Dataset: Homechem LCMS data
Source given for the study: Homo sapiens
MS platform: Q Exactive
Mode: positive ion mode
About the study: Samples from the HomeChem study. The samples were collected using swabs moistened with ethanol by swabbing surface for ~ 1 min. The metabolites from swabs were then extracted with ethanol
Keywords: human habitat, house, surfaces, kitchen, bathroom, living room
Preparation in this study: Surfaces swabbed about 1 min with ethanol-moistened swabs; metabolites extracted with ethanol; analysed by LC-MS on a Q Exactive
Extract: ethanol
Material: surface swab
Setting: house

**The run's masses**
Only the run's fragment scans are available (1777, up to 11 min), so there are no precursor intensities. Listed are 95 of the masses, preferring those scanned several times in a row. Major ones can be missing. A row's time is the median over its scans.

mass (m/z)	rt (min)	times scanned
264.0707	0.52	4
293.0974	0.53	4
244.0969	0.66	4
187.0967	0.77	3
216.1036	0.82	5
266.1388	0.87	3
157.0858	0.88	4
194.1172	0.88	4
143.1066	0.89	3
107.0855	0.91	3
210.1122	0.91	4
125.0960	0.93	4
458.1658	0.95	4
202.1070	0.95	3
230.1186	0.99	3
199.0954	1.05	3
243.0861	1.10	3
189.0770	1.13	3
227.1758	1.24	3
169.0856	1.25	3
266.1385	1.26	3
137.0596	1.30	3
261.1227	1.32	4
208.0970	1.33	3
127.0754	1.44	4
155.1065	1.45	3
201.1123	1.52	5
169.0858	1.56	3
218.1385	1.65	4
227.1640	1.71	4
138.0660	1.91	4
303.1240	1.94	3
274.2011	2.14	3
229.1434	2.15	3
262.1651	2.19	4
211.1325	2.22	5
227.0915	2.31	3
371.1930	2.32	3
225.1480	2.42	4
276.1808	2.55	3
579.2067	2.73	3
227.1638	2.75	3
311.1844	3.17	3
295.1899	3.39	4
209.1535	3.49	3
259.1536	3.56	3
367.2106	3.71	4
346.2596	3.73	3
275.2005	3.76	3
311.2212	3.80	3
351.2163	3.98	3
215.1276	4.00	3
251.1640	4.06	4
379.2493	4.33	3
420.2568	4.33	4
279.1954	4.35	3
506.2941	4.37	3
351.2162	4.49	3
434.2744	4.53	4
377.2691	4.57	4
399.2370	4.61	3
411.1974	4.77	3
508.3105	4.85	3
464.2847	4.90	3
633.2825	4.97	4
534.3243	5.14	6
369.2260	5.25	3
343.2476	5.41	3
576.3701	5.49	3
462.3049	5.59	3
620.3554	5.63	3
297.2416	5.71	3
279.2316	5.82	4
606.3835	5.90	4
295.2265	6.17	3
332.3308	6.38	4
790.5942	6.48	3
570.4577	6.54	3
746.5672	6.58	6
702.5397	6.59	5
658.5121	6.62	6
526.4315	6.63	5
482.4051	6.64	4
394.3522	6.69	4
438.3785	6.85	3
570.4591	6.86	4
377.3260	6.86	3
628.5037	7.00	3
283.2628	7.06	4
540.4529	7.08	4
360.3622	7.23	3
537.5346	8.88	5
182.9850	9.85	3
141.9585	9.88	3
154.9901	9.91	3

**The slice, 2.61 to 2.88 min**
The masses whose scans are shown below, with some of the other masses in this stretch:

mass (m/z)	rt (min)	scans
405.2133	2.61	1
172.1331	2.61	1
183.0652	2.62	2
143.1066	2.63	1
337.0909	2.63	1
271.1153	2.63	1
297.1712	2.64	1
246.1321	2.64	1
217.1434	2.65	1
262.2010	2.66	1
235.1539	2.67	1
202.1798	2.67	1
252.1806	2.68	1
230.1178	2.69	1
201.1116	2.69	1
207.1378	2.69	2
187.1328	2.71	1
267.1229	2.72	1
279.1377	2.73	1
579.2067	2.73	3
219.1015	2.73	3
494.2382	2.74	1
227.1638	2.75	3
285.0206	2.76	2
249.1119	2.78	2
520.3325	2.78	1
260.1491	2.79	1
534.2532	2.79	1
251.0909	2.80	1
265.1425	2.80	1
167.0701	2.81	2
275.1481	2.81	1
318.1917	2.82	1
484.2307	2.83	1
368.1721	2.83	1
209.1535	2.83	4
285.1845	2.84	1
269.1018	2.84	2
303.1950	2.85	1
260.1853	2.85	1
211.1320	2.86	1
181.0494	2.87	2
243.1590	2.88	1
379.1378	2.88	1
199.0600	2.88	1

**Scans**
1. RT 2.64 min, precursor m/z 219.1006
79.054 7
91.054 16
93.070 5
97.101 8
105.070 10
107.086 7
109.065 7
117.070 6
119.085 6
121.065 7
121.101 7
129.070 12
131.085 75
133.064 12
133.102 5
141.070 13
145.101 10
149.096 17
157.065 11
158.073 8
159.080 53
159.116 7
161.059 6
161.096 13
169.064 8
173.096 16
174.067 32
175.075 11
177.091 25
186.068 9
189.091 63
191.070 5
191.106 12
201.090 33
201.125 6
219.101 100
Composition C13H15O3+; not identified further. Estimated probability 1.00.
Fragment ions:
  79.054 C6H7+
  91.054 C7H7+
  93.070 C7H9+
  105.070 C8H9+
  107.086 C8H11+
  109.065 C7H9O+
  117.070 C9H9+
  119.085 C9H11+
  121.065 C8H9O+
  121.101 C9H13+
  129.070 C10H9+
  131.085 C10H11+
  133.064 C9H9O+
  133.102 C10H13+
  141.070 C11H9+
  145.101 C11H13+
  149.096 C10H13O+
  157.065 C11H9O+
  158.073 C11H10O+•
  159.080 C11H11O+
  161.059 C10H9O2+
  161.096 C11H13O+
  169.064 C12H9O+
  173.096 C12H13O+
  174.067 C11H10O2+•
  175.075 C11H11O2+
  177.091 C11H13O2+
  186.068 C12H10O2+•
  189.091 C12H13O2+
  191.070 C11H11O3+
  191.106 C12H15O2+
  201.090 C13H13O2+
  219.101 C13H15O3+ (precursor)

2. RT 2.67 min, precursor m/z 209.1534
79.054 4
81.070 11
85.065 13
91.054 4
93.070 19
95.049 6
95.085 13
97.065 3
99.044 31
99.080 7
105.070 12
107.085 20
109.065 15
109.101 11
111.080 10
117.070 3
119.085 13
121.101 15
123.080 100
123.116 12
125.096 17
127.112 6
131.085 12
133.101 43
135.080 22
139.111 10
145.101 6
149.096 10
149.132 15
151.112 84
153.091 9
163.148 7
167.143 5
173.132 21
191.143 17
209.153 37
Composition C13H21O2+; not identified further. Estimated probability 1.00.
Fragment ions:
  79.054 C6H7+
  81.070 C6H9+
  85.065 C5H9O+
  91.054 C7H7+
  93.070 C7H9+
  95.049 C6H7O+
  95.085 C7H11+
  99.044 C5H7O2+
  99.080 C6H11O+
  105.070 C8H9+
  107.085 C8H11+
  109.065 C7H9O+
  109.101 C8H13+
  111.080 C7H11O+
  119.085 C9H11+
  121.101 C9H13+
  123.080 C8H11O+
  123.116 C9H15+
  127.112 C8H15O+
  131.085 C10H11+
  133.101 C10H13+
  139.111 C9H15O+
  145.101 C11H13+
  149.096 C10H13O+
  149.132 C11H17+
  151.112 C10H15O+
  153.091 C9H13O2+
  163.148 C12H19+
  167.143 C11H19O+
  173.132 C13H17+
  191.143 C13H19O+
  209.153 C13H21O2+ (precursor)

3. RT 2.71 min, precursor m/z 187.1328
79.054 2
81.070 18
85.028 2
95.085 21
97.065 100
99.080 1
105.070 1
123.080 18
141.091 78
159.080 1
Composition C10H19O3+; not identified further. Estimated probability 1.00.
Fragment ions:
  81.070 C6H9+
  95.085 C7H11+
  97.065 C6H9O+
  123.080 C8H11O+
  141.091 C8H13O2+

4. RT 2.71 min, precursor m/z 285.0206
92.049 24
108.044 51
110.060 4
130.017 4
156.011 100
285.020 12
[M+H]+ of Sulfachloropyridazine (C10H9ClN4O2S); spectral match. c1cc(Cl)nnc1NS(=O)(=O)c1ccc(N)cc1.
Fragment ions:
  92.049 C6H6N+ (piece *c1ccc(N)cc1)
  108.044 C6H6NO+
  110.060 C6H8NO+
  130.017 C4H5ClN3+ (piece *Nc1ccc(Cl)nn1)
  156.011 C6H6NO2S+ (piece *S(=O)(=O)c1ccc(N)cc1)
  285.020 C10H10ClN4O2S+ (precursor)

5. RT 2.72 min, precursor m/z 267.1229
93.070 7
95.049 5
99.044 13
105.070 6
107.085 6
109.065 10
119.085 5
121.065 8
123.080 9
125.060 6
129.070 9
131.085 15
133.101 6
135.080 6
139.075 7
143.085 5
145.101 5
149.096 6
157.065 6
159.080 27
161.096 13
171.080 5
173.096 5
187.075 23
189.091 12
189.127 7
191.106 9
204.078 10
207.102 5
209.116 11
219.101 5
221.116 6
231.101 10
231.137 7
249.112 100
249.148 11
Composition C14H19O5+; not identified further. Estimated probability 1.00.
Fragment ions:
  93.070 C7H9+
  95.049 C6H7O+
  99.044 C5H7O2+
  105.070 C8H9+
  107.085 C8H11+
  109.065 C7H9O+
  119.085 C9H11+
  121.065 C8H9O+
  123.080 C8H11O+
  125.060 C7H9O2+
  129.070 C10H9+
  131.085 C10H11+
  133.101 C10H13+
  139.075 C8H11O2+
  143.085 C11H11+
  145.101 C11H13+
  149.096 C10H13O+
  157.065 C11H9O+
  159.080 C11H11O+
  161.096 C11H13O+
  171.080 C12H11O+
  173.096 C12H13O+
  187.075 C12H11O2+
  189.091 C12H13O2+
  189.127 C13H17O+
  191.106 C12H15O2+
  204.078 C12H12O3+•
  207.102 C12H15O3+
  209.116 C12H17O3+
  219.101 C13H15O3+
  221.116 C13H17O3+
  231.101 C14H15O3+
  249.112 C14H17O4+

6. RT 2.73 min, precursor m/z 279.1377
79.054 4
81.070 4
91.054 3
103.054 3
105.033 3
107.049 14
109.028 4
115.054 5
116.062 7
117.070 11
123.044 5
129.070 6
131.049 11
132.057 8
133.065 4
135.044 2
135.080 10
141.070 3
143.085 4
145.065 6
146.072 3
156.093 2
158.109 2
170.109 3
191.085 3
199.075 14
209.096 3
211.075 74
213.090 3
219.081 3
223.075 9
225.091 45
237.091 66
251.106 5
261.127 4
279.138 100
Composition C19H19O2+; not identified further. Estimated probability 0.99.
Fragment ions:
  79.054 C6H7+
  81.070 C6H9+
  91.054 C7H7+
  107.049 C7H7O+
  109.028 C6H5O2+
  115.054 C9H7+
  117.070 C9H9+
  123.044 C7H7O2+
  129.070 C10H9+
  131.049 C9H7O+
  132.057 C9H8O+•
  133.065 C9H9O+
  143.085 C11H11+
  145.065 C10H9O+
  199.075 C13H11O2+
  209.096 C15H13O+
  211.075 C14H11O2+
  213.090 C14H13O2+
  219.081 C16H11O+
  223.075 C15H11O2+
  225.091 C15H13O2+
  237.091 C16H13O2+
  251.106 C17H15O2+
  261.127 C19H17O+
  279.138 C19H19O2+ (precursor)

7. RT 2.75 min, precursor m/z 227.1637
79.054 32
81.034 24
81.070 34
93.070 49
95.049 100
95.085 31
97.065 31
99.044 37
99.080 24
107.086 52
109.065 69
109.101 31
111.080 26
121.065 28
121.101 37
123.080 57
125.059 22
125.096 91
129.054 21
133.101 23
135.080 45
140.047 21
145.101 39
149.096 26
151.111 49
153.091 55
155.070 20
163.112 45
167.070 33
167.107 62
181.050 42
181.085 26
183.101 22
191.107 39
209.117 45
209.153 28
Likely formula C13H22O3 ([M+H]+, ion C13H23O3+). Estimated probability 0.97.
Fragment ions:
  79.054 C6H7+
  81.034 C5H5O+
  81.070 C6H9+
  93.070 C7H9+
  95.049 C6H7O+
  95.085 C7H11+
  97.065 C6H9O+
  99.044 C5H7O2+
  99.080 C6H11O+
  107.086 C8H11+
  109.065 C7H9O+
  109.101 C8H13+
  111.080 C7H11O+
  121.065 C8H9O+
  121.101 C9H13+
  123.080 C8H11O+
  125.059 C7H9O2+
  129.054 C6H9O3+
  133.101 C10H13+
  145.101 C11H13+
  149.096 C10H13O+
  151.111 C10H15O+
  153.091 C9H13O2+
  155.070 C8H11O3+
  163.112 C11H15O+
  167.107 C10H15O2+
  183.101 C10H15O3+
  209.153 C13H21O2+
Ranked candidates for C13H22O3 [M+H]+:
  10% CC1=CC(O)CC(C)(C)C1(O)C=CC(C)O
  90% other

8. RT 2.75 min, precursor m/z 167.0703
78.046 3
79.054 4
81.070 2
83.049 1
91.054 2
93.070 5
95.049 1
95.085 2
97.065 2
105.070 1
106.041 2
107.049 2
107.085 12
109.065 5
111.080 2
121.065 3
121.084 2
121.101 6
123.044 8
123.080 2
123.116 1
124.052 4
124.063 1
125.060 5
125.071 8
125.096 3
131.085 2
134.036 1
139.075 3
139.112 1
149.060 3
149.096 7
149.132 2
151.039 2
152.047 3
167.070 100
Likely formula C9H10O3 ([M+H]+, ion C9H11O3+). Estimated probability 0.80.
Fragment ions:
  78.046 C6H6+•
  79.054 C6H7+
  81.070 C6H9+
  83.049 C5H7O+
  91.054 C7H7+
  93.070 C7H9+
  95.049 C6H7O+
  95.085 C7H11+
  97.065 C6H9O+
  105.070 C8H9+
  106.041 C7H6O+•
  107.049 C7H7O+
  109.065 C7H9O+
  111.080 C7H11O+
  121.065 C8H9O+
  123.044 C7H7O2+
  123.080 C8H11O+
  124.052 C7H8O2+•
  125.060 C7H9O2+
  139.075 C8H11O2+
  149.060 C9H9O2+
  151.039 C8H7O3+
  152.047 C8H8O3+•
  167.070 C9H11O3+ (precursor)

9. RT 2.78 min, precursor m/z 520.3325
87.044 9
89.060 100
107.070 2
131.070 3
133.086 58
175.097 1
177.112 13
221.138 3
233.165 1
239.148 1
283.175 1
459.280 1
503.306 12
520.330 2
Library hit: undecaethylene glycol; C22H46O12; [M+NH4]+; OCCOCCOCCOCCOCCOCCOCCOCCOCCOCCOCCO.
Fragment ions:
  87.044 C4H7O2+
  89.060 C4H9O2+ (piece *CCOCCO)
  131.070 C6H11O3+
  133.086 C6H13O3+ (piece *CCOCCOCCO)
  175.097 C8H15O4+
  177.112 C8H17O4+ (piece *CCOCCOCCOCCO)
  221.138 C10H21O5+ (piece *CCOCCOCCOCCOCCO)
  503.306 C22H47O12+
  520.330 C22H50NO12+ (precursor)

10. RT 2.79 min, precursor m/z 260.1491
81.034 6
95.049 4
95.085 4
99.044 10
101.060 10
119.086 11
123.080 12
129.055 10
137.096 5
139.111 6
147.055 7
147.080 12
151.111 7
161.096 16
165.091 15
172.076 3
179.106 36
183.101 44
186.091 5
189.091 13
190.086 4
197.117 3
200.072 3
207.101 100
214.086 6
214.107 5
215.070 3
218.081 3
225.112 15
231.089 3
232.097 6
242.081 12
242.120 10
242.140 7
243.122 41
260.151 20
Composition C12H22NO5+; not identified further. Estimated probability 1.00.
Fragment ions:
  81.034 C5H5O+
  99.044 C5H7O2+
  101.060 C5H9O2+
  119.086 C9H11+
  123.080 C8H11O+
  129.055 C6H9O3+
  137.096 C9H13O+
  139.111 C9H15O+
  147.080 C10H11O+
  151.111 C10H15O+
  161.096 C11H13O+
  165.091 C10H13O2+
  179.106 C11H15O2+
  183.101 C10H15O3+
  189.091 C12H13O2+
  190.086 C11H12NO2+
  207.101 C12H15O3+
  214.107 C10H16NO4+
  225.112 C12H17O4+
  243.122 C12H19O5+
  260.151 C12H22NO5+ (precursor)

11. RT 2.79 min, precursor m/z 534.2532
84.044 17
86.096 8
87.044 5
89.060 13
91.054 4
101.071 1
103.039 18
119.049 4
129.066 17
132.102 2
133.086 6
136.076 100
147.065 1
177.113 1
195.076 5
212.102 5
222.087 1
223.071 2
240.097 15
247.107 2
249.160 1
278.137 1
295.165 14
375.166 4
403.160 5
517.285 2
Likely formula C25H35N5O8 ([M+H]+, ion C25H36N5O8+). Estimated probability 0.97. Likely class: Polypeptides.
Fragment ions:
  84.044 C4H6NO+
  86.096 C5H12N+
  87.044 C4H7O2+
  89.060 C4H9O2+
  91.054 C7H7+
  103.039 C4H7O3+
  119.049 C8H7O+
  129.066 C5H9N2O2+
  133.086 C6H13O3+
  136.076 C8H10NO+
  195.076 C9H11N2O3+
  212.102 C9H14N3O3+
  240.097 C10H14N3O4+
  295.165 C15H23N2O4+
  403.160 C19H23N4O6+
Ranked candidates for C25H35N5O8 [M+H]+:
  10% CC(C)CC(NC(=O)C(Cc1ccc(O)cc1)NC(=O)C(CCC(N)=O)NC(=O)C1CCC(=O)N1)C(=O)O (in silico)
  3% CCC(C)C(NC(=O)C(Cc1ccc(O)cc1)NC(=O)C(CCC(N)=O)NC(=O)C1CCC(=O)N1)C(=O)O (in silico)
  87% other

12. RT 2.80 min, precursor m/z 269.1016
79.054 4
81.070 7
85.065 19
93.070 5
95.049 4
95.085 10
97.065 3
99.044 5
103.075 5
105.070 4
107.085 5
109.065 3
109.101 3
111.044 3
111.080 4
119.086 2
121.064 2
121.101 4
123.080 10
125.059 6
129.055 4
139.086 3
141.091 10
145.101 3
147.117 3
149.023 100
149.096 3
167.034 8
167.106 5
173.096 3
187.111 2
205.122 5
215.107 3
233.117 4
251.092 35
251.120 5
Likely formula C13H16O6 ([M+H]+, ion C13H17O6+). Estimated probability 0.98.
Fragment ions:
  81.070 C6H9+
  85.065 C5H9O+
  93.070 C7H9+
  95.085 C7H11+
  99.044 C5H7O2+
  103.075 C5H11O2+
  105.070 C8H9+
  107.085 C8H11+
  123.080 C8H11O+
  125.059 C7H9O2+
  129.055 C6H9O3+
  141.091 C8H13O2+
  149.023 C8H5O3+
  167.034 C8H7O4+
  167.106 C10H15O2+
  251.092 C13H15O5+
Ranked candidates for C13H16O6 [M+H]+:
  9% CC(CO)(CO)COC(=O)c1ccccc1C(=O)O
  7% CC(CO)(CO)COC(=O)c1ccc(C(=O)O)cc1 (in silico)
  84% other

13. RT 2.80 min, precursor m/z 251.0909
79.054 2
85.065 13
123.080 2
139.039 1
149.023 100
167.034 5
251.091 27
Comes out with scan 12, and together they fit one molecule, C13H16O6, as [M+H]+ there and [M+H-H2O]+ here. So this ion is probably C13H15O5+.
Fragment ions:
  85.065 C5H9O+
  149.023 C8H5O3+
  167.034 C8H7O4+
  251.091 C13H15O5+ (precursor)

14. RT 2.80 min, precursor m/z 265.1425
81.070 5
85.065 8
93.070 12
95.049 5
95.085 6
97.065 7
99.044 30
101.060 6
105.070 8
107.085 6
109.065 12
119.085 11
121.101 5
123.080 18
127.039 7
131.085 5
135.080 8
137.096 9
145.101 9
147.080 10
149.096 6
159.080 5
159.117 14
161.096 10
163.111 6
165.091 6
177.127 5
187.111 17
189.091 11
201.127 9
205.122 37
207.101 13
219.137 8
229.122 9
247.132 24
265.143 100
Composition C15H21O4+; not identified further. Estimated probability 1.00.
Fragment ions:
  81.070 C6H9+
  85.065 C5H9O+
  93.070 C7H9+
  95.049 C6H7O+
  95.085 C7H11+
  97.065 C6H9O+
  99.044 C5H7O2+
  101.060 C5H9O2+
  105.070 C8H9+
  107.085 C8H11+
  109.065 C7H9O+
  119.085 C9H11+
  121.101 C9H13+
  123.080 C8H11O+
  127.039 C6H7O3+
  131.085 C10H11+
  137.096 C9H13O+
  145.101 C11H13+
  147.080 C10H11O+
  149.096 C10H13O+
  159.080 C11H11O+
  159.117 C12H15+
  161.096 C11H13O+
  163.111 C11H15O+
  165.091 C10H13O2+
  177.127 C12H17O+
  187.111 C13H15O+
  189.091 C12H13O2+
  201.127 C14H17O+
  205.122 C13H17O2+
  207.101 C12H15O3+
  219.137 C14H19O2+
  229.122 C15H17O2+
  247.132 C15H19O3+
  265.143 C15H21O4+ (precursor)

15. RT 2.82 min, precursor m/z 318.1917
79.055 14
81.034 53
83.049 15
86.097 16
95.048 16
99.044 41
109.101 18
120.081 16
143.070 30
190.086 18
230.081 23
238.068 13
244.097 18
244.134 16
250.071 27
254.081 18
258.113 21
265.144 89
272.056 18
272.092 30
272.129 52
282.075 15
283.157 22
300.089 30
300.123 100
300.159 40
Best ion formula, uncertain: C15H28NO6+. This scan alone may not settle the call.

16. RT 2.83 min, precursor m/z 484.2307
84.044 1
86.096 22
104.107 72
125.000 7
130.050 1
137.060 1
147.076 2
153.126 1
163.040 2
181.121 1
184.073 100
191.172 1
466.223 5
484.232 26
Likely formula C20H38NO10P ([M+H]+, ion C20H39NO10P+). Estimated probability 0.97.
Fragment ions:
  86.096 C5H12N+
  104.107 C5H14NO+
  125.000 C2H6O4P+
  184.073 C5H15NO4P+
  484.232 C20H39NO10P+ (precursor)
Ranked candidates for C20H38NO10P [M+H]+:
  4% CCCCCC(=O)OCC(COP(=O)([O-])OCC[N+](C)(C)C)OC(=O)CCCCC(=O)O (in silico)
  4% CCCCCCC(=O)OCC(COP(=O)([O-])OCC[N+](C)(C)C)OC(=O)CCCC(=O)O (in silico)
  3% CCCCCC(=O)OC(COC(=O)CCCCC(=O)O)COP(=O)([O-])OCC[N+](C)(C)C (in silico)
  89% other

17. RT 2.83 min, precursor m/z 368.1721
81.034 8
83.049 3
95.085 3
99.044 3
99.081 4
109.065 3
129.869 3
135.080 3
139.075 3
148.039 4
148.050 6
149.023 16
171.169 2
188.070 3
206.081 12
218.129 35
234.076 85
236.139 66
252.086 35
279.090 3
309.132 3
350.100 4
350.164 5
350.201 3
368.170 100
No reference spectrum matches. Formula: undetermined. Low-mass fragments fit 99.081 C6H11O+, 81.034 C5H5O+.

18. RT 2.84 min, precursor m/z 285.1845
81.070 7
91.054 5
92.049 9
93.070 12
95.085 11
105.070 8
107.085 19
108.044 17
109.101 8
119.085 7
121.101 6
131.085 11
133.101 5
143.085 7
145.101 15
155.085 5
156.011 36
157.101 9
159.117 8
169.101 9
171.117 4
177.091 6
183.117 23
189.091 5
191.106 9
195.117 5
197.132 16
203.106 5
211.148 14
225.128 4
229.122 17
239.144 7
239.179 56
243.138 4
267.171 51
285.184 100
Composition C19H25O2+; not identified further. Estimated probability 1.00.
Fragment ions:
  81.070 C6H9+
  91.054 C7H7+
  93.070 C7H9+
  95.085 C7H11+
  105.070 C8H9+
  107.085 C8H11+
  109.101 C8H13+
  119.085 C9H11+
  121.101 C9H13+
  131.085 C10H11+
  133.101 C10H13+
  143.085 C11H11+
  145.101 C11H13+
  155.085 C12H11+
  157.101 C12H13+
  159.117 C12H15+
  169.101 C13H13+
  171.117 C13H15+
  177.091 C11H13O2+
  183.117 C14H15+
  189.091 C12H13O2+
  191.106 C12H15O2+
  195.117 C15H15+
  197.132 C15H17+
  203.106 C13H15O2+
  211.148 C16H19+
  225.128 C16H17O+
  229.122 C15H17O2+
  239.179 C18H23+
  243.138 C16H19O2+
  285.184 C19H25O2+ (precursor)

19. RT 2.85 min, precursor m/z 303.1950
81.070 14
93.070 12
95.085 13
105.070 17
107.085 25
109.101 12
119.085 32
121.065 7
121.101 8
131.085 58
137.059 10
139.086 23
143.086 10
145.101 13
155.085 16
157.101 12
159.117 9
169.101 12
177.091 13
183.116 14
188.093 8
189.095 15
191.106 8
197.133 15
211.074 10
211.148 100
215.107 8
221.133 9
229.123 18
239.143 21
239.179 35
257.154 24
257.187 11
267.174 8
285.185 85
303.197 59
Composition C19H27O3+; not identified further. Estimated probability 1.00.
Fragment ions:
  81.070 C6H9+
  93.070 C7H9+
  95.085 C7H11+
  105.070 C8H9+
  107.085 C8H11+
  109.101 C8H13+
  119.085 C9H11+
  121.065 C8H9O+
  121.101 C9H13+
  131.085 C10H11+
  137.059 C8H9O2+
  143.086 C11H11+
  145.101 C11H13+
  155.085 C12H11+
  157.101 C12H13+
  159.117 C12H15+
  169.101 C13H13+
  177.091 C11H13O2+
  183.116 C14H15+
  191.106 C12H15O2+
  197.133 C15H17+
  211.148 C16H19+
  215.107 C14H15O2+
  221.133 C17H17+
  229.123 C15H17O2+
  239.143 C17H19O+
  239.179 C18H23+
  257.154 C17H21O2+
  267.174 C19H23O+
  285.185 C19H25O2+
  303.197 C19H27O3+ (precursor)

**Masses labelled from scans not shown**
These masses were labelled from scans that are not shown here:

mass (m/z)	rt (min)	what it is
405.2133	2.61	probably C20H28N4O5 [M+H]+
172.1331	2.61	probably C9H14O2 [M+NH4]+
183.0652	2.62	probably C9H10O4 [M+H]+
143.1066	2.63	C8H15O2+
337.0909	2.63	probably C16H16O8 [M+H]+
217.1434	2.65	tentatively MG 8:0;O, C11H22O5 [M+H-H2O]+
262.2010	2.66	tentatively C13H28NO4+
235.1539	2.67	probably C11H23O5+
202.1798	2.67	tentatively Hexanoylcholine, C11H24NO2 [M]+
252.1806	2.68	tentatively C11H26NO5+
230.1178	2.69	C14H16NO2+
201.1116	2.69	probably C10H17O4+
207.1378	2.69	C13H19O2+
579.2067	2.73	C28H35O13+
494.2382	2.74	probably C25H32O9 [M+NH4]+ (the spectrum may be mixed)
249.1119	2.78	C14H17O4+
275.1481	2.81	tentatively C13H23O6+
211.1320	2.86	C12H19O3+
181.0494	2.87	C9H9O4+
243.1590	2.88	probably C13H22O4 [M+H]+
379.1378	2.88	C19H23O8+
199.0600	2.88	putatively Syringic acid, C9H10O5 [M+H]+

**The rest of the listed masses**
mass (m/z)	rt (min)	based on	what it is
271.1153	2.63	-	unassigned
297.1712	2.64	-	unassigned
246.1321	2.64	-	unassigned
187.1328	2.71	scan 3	C10H19O3+
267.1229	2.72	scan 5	C14H19O5+
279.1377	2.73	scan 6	C19H19O2+
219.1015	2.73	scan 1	C13H15O3+
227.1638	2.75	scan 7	probably C13H22O3 [M+H]+
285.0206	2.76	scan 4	putatively Sulfachloropyridazine, C10H9ClN4O2S [M+H]+, often an added standard
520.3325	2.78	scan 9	putatively undecaethylene glycol, C22H46O12 [M+NH4]+, usually a lab contaminant
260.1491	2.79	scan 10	C12H22NO5+
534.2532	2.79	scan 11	probably C25H35N5O8 [M+H]+
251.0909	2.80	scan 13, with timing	probably [M+H-H2O]+ of the molecule that gives 269.1018 (C13H16O6)
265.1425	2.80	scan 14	C15H21O4+
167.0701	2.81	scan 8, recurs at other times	probably C9H10O3 [M+H]+ (perhaps background, or a peak's tail)
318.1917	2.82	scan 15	tentatively C15H28NO6+
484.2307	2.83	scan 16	probably C20H38NO10P [M+H]+
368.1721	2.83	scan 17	unassigned
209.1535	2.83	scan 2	C13H21O2+
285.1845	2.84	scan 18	C19H25O2+
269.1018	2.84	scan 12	probably C13H16O6 [M+H]+
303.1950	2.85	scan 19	C19H27O3+
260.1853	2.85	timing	probably [M+NH4]+ of the molecule that gives 243.1590 (C13H22O4)

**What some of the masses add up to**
- At 2.84 min, 2 masses probably come from one molecule, C13H16O6: 269.1018 [M+H]+ and 251.0909 [M+H-H2O]+.
- At 2.88 min, 2 masses probably come from one molecule, C13H22O4: 243.1590 [M+H]+ and 260.1853 [M+NH4]+.